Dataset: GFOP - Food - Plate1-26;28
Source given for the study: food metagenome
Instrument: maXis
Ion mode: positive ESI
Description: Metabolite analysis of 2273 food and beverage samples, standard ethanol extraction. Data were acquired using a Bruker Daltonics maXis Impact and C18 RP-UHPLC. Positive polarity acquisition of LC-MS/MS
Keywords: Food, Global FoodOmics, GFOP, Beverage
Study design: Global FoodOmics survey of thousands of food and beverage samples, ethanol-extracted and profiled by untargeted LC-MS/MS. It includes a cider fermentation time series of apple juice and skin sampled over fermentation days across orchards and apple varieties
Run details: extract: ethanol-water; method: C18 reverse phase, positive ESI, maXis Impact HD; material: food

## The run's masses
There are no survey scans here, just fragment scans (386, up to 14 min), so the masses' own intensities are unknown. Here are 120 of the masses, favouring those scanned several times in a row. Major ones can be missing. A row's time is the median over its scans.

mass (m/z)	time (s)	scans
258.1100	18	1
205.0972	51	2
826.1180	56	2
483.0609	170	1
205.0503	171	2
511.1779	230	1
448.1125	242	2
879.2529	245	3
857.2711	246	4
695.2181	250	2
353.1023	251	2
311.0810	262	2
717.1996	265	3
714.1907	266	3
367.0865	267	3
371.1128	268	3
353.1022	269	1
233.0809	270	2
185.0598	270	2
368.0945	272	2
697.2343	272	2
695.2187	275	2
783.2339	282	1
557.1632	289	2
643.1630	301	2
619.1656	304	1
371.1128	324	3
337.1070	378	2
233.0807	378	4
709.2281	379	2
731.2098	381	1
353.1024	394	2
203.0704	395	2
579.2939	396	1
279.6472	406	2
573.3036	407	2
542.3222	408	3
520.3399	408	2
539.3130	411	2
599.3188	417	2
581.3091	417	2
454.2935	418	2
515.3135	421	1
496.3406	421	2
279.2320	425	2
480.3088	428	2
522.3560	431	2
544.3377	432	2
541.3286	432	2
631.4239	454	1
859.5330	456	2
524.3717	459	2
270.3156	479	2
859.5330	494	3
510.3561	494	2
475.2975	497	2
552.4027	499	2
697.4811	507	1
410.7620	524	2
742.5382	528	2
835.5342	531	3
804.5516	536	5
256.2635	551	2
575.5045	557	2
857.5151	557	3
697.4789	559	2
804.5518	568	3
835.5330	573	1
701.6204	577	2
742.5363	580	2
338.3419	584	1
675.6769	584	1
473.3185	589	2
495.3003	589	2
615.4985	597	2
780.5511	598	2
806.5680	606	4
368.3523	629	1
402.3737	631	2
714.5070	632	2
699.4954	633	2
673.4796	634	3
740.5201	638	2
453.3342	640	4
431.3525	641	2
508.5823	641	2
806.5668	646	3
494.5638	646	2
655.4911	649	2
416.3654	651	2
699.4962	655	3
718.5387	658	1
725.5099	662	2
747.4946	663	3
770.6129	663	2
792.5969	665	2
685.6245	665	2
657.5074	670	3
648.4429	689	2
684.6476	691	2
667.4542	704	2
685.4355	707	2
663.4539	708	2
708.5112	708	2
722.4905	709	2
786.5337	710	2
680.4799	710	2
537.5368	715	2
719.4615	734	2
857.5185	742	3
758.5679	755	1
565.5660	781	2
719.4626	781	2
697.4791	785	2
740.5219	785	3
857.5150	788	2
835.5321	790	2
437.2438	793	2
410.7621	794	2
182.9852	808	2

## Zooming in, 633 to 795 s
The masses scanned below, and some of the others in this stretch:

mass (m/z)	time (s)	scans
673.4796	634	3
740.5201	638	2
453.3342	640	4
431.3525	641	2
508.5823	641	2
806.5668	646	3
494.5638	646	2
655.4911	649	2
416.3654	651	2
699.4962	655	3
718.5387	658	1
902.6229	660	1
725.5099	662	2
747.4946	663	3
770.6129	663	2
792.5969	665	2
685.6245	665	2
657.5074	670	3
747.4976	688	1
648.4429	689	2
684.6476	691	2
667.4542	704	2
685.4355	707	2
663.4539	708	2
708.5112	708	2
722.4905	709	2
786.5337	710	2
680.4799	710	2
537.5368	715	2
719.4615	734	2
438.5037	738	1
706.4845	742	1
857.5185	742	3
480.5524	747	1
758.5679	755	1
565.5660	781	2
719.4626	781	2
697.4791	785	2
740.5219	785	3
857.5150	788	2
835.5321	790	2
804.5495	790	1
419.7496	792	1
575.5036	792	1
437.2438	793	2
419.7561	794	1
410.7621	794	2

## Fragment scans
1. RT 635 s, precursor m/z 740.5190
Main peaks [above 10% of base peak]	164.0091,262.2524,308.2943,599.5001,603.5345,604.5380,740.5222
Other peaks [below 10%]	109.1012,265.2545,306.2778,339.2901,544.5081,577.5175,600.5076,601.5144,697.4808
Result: A weak lead: PE 34:1, C39H76NO8P, [M+Na]+. A better scan would help confirm this. Estimated probability 0.64.
Peak assignments:
  109.1012 C8H13+
  164.0091 C2H8NNaO4P+
  262.2524 C18H32N+
  306.2778 C18H37NNaO+
  308.2943 C20H38NO+
  339.2901 C21H39O3+
  599.5001 C37H68NaO4+
  600.5076 C33H72NNaO4P+
  601.5144 C37H70NaO4+
  697.4808 C37H71NaO8P+
  740.5222 C39H76NNaO8P+ precursor

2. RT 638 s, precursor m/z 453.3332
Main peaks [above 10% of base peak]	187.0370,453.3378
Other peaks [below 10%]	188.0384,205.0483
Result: Ion formula probably C28H46NaO3+. Estimated probability 0.58.
Peak assignments:
  187.0370 C9H8NaO3+
  453.3378 C28H46NaO3+ precursor
Possible structures for C28H46O3 [M+Na]+ (probability):
  Cc1c(O)cc2c(c1C=O)OC(C)(CCCC(C)CCCC(C)CCCC(C)C)CC2, p=0.11
  Cc1cc(O)c(C=O)c2c1OC(C)(CCCC(C)CCCC(C)CCCC(C)C)CC2, p=0.10
  CC(=O)c1c(O)ccc2c1OC(C)(CCCC(C)CCCC(C)CCCC(C)C)CC2, p=0.06
  CC(=O)c1cc2c(cc1O)OC(C)(CCCC(C)CCCC(C)CCCC(C)C)CC2, p=0.04
  not listed, p=0.69

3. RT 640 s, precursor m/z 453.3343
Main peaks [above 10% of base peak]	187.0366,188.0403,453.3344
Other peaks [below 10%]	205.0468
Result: Ion formula probably C28H46NaO3+. Estimated probability 0.58.
Peak assignments:
  187.0366 C9H8NaO3+
  453.3344 C28H46NaO3+ precursor
Possible structures for C28H46O3 [M+Na]+ (probability):
  Cc1c(O)cc2c(c1C=O)OC(C)(CCCC(C)CCCC(C)CCCC(C)C)CC2, p=0.11
  Cc1cc(O)c(C=O)c2c1OC(C)(CCCC(C)CCCC(C)CCCC(C)C)CC2, p=0.10
  CC(=O)c1c(O)ccc2c1OC(C)(CCCC(C)CCCC(C)CCCC(C)C)CC2, p=0.06
  CC(=O)c1cc2c(cc1O)OC(C)(CCCC(C)CCCC(C)CCCC(C)C)CC2, p=0.04
  not listed, p=0.69

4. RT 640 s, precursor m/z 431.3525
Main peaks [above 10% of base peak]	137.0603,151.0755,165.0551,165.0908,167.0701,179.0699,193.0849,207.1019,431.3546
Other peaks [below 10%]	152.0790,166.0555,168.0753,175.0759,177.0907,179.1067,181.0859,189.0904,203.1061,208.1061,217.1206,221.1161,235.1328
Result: Likely formula C28H46O3 ([M+H]+, ion C28H47O3+). Estimated probability 0.72.
Peak assignments:
  137.0603 C8H9O2+
  151.0755 C9H11O2+
  165.0551 C9H9O3+
  165.0908 C10H13O2+
  167.0701 C9H11O3+
  175.0759 C11H11O2+
  177.0907 C11H13O2+
  179.0699 C10H11O3+
  179.1067 C11H15O2+
  181.0859 C10H13O3+
  189.0904 C12H13O2+
  203.1061 C13H15O2+
  207.1019 C12H15O3+
  235.1328 C14H19O3+
  431.3546 C28H47O3+ precursor
Possible structures for C28H46O3 [M+H]+ (probability):
  CC1=C(C)C2=C(CCC(C)(CCCC(C)CCCC(C)CCCC(C)C)O2)C(=O)C1=O, p=0.11
  CC(=CCC1=C(O)C(C)=C(C)C(=O)C1=O)CCCC(C)CCCC(C)CCCC(C)C, p=0.06
  Cc1c(O)cc2c(c1C)OC(C)(CCCC(C)CCCC(C)CCCC(C)C)CC2=O, p=0.05
  Cc1c(O)cc2c(c1C=O)OC(C)(CCCC(C)CCCC(C)CCCC(C)C)CC2, p=0.03
  not listed, p=0.75

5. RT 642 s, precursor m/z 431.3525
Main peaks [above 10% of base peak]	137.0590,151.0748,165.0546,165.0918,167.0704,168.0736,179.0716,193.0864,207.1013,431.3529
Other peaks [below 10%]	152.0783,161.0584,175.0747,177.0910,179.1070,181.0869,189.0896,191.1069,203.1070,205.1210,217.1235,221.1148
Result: Ion formula probably C28H47O3+. Estimated probability 0.72.
Peak assignments:
  137.0590 C8H9O2+
  151.0748 C9H11O2+
  165.0546 C9H9O3+
  165.0918 C10H13O2+
  167.0704 C9H11O3+
  175.0747 C11H11O2+
  177.0910 C11H13O2+
  179.1070 C11H15O2+
  181.0869 C10H13O3+
  191.1069 C12H15O2+
  193.0864 C11H13O3+
  203.1070 C13H15O2+
  207.1013 C12H15O3+
  431.3529 C28H47O3+ precursor

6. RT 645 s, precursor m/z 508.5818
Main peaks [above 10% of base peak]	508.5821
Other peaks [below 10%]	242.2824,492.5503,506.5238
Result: Likely inorganic or metal-containing ion. Estimated probability 0.80.

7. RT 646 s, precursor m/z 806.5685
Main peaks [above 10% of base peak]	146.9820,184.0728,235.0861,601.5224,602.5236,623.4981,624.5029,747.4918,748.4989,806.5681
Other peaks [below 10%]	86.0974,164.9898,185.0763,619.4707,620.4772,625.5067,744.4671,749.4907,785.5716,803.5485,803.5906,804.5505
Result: Ion formula probably C44H82NNaO8P+. Estimated probability 0.73. Likely class: Glycerophospholipids. A better scan would help confirm this.
Peak assignments:
  86.0974 C5H12N+
  146.9820 C2H5NaO4P+
  601.5224 C42H67NO+•
  620.4772 C35H68NNaO4P+
  747.4918 C41H73NaO8P+
  748.4989 C41H74NaO8P+•
  806.5681 C44H82NNaO8P+ precursor

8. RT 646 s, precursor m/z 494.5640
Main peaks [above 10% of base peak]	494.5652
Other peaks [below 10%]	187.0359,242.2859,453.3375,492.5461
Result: Ion formula probably C34H72N+. A better scan would help confirm this.

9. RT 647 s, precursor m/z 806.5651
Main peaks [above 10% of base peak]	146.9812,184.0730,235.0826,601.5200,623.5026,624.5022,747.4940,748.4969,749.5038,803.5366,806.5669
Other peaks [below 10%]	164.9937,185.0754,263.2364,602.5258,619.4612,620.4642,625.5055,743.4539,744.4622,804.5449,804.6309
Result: Ion formula probably C44H82NNaO8P+. Estimated probability 0.74. Likely class: Glycerophospholipids.
Peak assignments:
  146.9812 C2H5NaO4P+
  235.0826 C10H14NNaO4+•
  263.2364 C18H31O+
  601.5200 C39H69O4+
  747.4940 C41H73NaO8P+
  806.5669 C44H82NNaO8P+ precursor

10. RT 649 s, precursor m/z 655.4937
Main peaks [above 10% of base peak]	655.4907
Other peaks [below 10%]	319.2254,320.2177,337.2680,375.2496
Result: Ion formula probably C39H68NaO6+. A better scan would help confirm this. Estimated probability 0.72.
Peak assignments:
  319.2254 C18H32NaO3+
  375.2496 C21H36NaO4+
  655.4907 C39H68NaO6+ precursor

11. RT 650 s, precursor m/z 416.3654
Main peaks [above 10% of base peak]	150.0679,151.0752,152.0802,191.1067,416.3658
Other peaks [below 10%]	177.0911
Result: Candidate ion formulas, none certain: C24H51NO2P+, score 0.16. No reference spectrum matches.

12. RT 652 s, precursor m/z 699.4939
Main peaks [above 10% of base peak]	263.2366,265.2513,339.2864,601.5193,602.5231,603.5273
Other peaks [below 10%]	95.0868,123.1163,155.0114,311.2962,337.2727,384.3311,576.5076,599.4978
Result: Tentatively CCC=CCC=CCC=CCCCCCCCC(=O)OC(COC(=O)CCCCCCCCCCCCCCC)COP(=O)(O)OCC or a related isomer (C39H71O8P, [M+H]+). A better scan would help confirm this. Estimated probability 0.59.
Peak assignments:
  123.1163 C9H15+
  155.0114 C3H8O5P+
  263.2366 C18H31O+
  337.2727 C21H37O3+
  601.5193 C39H69O4+

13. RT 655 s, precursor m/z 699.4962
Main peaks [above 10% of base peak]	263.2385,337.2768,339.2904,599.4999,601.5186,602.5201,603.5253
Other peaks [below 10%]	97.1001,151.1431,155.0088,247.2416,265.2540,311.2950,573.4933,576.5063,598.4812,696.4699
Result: Tentatively CCC=CCC=CCC=CCCCCCCCC(=O)OC(COC(=O)CCCCCCCCCCCCCCC)COP(=O)(O)OCC or a related isomer (C39H71O8P, [M+H]+). A better scan would help confirm this. Estimated probability 0.63.
Peak assignments:
  247.2416 C18H31+
  311.2950 C20H39O2+
  339.2904 C21H39O3+
  601.5186 C39H69O4+

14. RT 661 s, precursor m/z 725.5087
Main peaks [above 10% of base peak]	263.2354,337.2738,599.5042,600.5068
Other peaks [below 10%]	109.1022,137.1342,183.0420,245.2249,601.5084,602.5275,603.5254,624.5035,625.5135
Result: Composition C39H75NaO8P+; not identified further. A better scan would help confirm this.

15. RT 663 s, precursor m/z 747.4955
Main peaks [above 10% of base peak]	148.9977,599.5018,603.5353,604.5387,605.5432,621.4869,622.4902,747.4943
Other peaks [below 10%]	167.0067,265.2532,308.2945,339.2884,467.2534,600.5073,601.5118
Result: Likely formula C41H73O8P ([M+Na]+, ion C41H73NaO8P+). Estimated probability 0.94. Likely class: Glycerophospholipids.
Peak assignments:
  148.9977 C2H7NaO4P+
  265.2532 C18H33O+
  467.2534 C23H41NaO6P+
  603.5353 C39H71O4+
  747.4943 C41H73NaO8P+ precursor

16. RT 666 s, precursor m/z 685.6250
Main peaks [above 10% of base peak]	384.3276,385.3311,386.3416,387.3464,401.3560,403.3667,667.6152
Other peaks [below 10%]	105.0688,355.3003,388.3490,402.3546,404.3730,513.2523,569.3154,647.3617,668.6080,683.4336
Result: Precursor loses H2O to 667.6152. Candidate ion formulas, none certain: C44H81N2O3+, score 0.62. The first would be C44H80N2O3 as [M+H]+. Assuming C44H81N2O3+: peaks explained: 667.6152 C44H79N2O2+, 386.3416 C26H44NO+, 384.3276 C26H42NO+, 355.3003 C25H39O+. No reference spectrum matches.

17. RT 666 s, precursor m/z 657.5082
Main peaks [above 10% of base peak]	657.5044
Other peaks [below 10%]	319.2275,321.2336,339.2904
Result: Ion formula probably C39H70NaO6+.
Peak assignments:
  319.2275 C20H31O3+
  339.2904 C21H39O3+
  657.5044 C39H70NaO6+ precursor

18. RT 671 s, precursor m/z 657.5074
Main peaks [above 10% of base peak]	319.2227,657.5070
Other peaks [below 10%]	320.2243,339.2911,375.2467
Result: Composition C39H70NaO6+; not identified further. A better scan would help confirm this.

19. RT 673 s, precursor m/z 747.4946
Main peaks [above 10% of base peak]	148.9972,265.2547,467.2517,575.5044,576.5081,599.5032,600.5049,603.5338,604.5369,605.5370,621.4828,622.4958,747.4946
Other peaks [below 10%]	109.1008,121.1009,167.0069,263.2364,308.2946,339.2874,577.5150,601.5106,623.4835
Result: Likely formula C41H73O8P ([M+Na]+, ion C41H73NaO8P+). Estimated probability 0.95. Likely class: Glycerophospholipids.
Peak assignments:
  109.1008 C8H13+
  121.1009 C9H13+
  148.9972 C2H7NaO4P+
  263.2364 C18H31O+
  339.2874 C19H40NaO3+
  467.2517 C23H41NaO6P+
  575.5044 C37H67O4+
  577.5150 C35H70NaO4+
  747.4946 C41H73NaO8P+ precursor

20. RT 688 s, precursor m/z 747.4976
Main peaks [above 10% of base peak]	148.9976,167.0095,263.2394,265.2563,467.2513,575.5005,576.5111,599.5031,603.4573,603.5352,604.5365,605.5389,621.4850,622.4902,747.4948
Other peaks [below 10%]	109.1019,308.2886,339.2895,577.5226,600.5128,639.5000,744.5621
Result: Likely formula C41H73O8P ([M+Na]+, ion C41H73NaO8P+). Estimated probability 0.95. Likely class: Glycerophospholipids.
Peak assignments:
  109.1019 C8H13+
  148.9976 C2H7NaO4P+
  339.2895 C21H39O3+
  575.5005 C35H68NaO4+
  603.5352 C39H71O4+
  639.5000 C41H67O5+
  747.4948 C41H73NaO8P+ precursor

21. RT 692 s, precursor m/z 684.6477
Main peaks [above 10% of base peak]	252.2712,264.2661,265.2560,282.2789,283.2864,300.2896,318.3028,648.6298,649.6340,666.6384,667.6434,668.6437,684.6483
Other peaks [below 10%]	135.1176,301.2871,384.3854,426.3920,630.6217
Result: A weak lead: Cer 42:0;O4, C42H85NO5, [M+H]+. Estimated probability 0.53.
Peak assignments:
  135.1176 C10H15+
  282.2789 C18H36NO+
  300.2896 C18H38NO2+
  384.3854 C24H50NO2+
  648.6298 C42H82NO3+
  666.6384 C42H84NO4+
  684.6483 C42H86NO5+ precursor

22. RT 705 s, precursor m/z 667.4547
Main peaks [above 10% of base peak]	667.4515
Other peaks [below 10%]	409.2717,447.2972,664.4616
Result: Ion formula probably C34H68O10P+.

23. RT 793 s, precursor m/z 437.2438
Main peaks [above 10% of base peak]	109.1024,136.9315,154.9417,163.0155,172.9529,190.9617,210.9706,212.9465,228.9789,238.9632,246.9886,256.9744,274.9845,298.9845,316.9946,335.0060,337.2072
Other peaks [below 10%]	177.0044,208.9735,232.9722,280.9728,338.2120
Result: No formula scored well. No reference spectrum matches.

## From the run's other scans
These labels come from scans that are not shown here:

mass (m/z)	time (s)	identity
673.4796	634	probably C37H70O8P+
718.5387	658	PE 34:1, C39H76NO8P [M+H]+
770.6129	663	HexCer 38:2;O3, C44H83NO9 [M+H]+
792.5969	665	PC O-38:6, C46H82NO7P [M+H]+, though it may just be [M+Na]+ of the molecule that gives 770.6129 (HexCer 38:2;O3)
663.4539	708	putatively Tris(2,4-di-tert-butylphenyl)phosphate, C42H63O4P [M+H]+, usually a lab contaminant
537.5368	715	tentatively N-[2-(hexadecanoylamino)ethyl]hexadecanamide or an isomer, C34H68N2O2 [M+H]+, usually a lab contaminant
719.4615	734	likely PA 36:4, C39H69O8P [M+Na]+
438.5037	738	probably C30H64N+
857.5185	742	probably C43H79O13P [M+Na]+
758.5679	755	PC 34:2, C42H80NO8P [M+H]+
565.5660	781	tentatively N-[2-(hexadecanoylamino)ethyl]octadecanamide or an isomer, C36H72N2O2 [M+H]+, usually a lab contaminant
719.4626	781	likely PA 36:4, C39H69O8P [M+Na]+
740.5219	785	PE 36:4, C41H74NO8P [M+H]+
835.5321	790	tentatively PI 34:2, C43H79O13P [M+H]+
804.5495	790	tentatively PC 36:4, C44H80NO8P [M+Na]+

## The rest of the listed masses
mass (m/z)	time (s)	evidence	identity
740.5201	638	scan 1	tentatively PE 34:1, C39H76NO8P [M+Na]+
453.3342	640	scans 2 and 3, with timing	probably [M+Na]+ of the molecule that gives 431.3525 (C28H46O3)
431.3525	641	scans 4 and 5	probably C28H46O3 [M+H]+
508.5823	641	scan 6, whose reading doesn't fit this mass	unassigned
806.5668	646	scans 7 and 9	tentatively C44H82NNaO8P+
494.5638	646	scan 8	tentatively C34H72N+
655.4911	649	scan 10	tentatively C39H68NaO6+
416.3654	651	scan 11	unassigned
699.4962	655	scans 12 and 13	tentatively CCC=CCC=CCC=CCCCCCCCC(=O)OC(COC(=O)CCCCCCCCCCCCCCC)COP(=O)(O)OCC or an isomer, C39H71O8P [M+H]+
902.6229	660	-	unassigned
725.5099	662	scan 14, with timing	probably C39H75NaO8P+, though it may just be [M+H]+ of the molecule that gives 747.4946 (C41H73O8P)
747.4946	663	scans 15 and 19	probably C41H73O8P [M+Na]+
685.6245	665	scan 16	unassigned
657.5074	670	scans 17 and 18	tentatively C39H70NaO6+
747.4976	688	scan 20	probably C41H73O8P [M+Na]+
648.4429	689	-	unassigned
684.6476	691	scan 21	tentatively Cer 42:0;O4, C42H85NO5 [M+H]+
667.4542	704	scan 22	tentatively C34H68O10P+
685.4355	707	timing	probably [M+Na]+ of the molecule that gives 663.4539 (putatively Tris(2,4-di-tert-butylphenyl)phosphate), usually a lab contaminant
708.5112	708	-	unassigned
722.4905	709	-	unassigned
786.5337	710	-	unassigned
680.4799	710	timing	probably [M+NH4]+ of the molecule that gives 663.4539 (putatively Tris(2,4-di-tert-butylphenyl)phosphate), usually a lab contaminant
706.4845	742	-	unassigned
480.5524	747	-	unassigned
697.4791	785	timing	probably [M+H]+ of the molecule that gives 719.4626 (likely PA 36:4)
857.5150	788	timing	probably [M+Na]+ of the molecule that gives 835.5321 (tentatively PI 34:2)
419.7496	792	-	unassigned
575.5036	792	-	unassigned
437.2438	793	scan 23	unassigned
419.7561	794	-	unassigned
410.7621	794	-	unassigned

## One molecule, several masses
- At 641 s, 2 masses probably come from one molecule, C28H46O3: 431.3525 [M+H]+ and 453.3342 [M+Na]+.
- At 708 s, 3 masses probably come from one molecule, putatively Tris(2,4-di-tert-butylphenyl)phosphate (C42H63O4P), usually a lab contaminant: 663.4539 [M+H]+, 685.4355 [M+Na]+ and 680.4799 [M+NH4]+.
- At 781 s, 2 masses probably come from one molecule, likely PA 36:4 (C39H69O8P): 719.4626 [M+Na]+ and 697.4791 [M+H]+.
- At 790 s, 2 masses probably come from one molecule, tentatively PI 34:2 (C43H79O13P): 835.5321 [M+H]+ and 857.5150 [M+Na]+.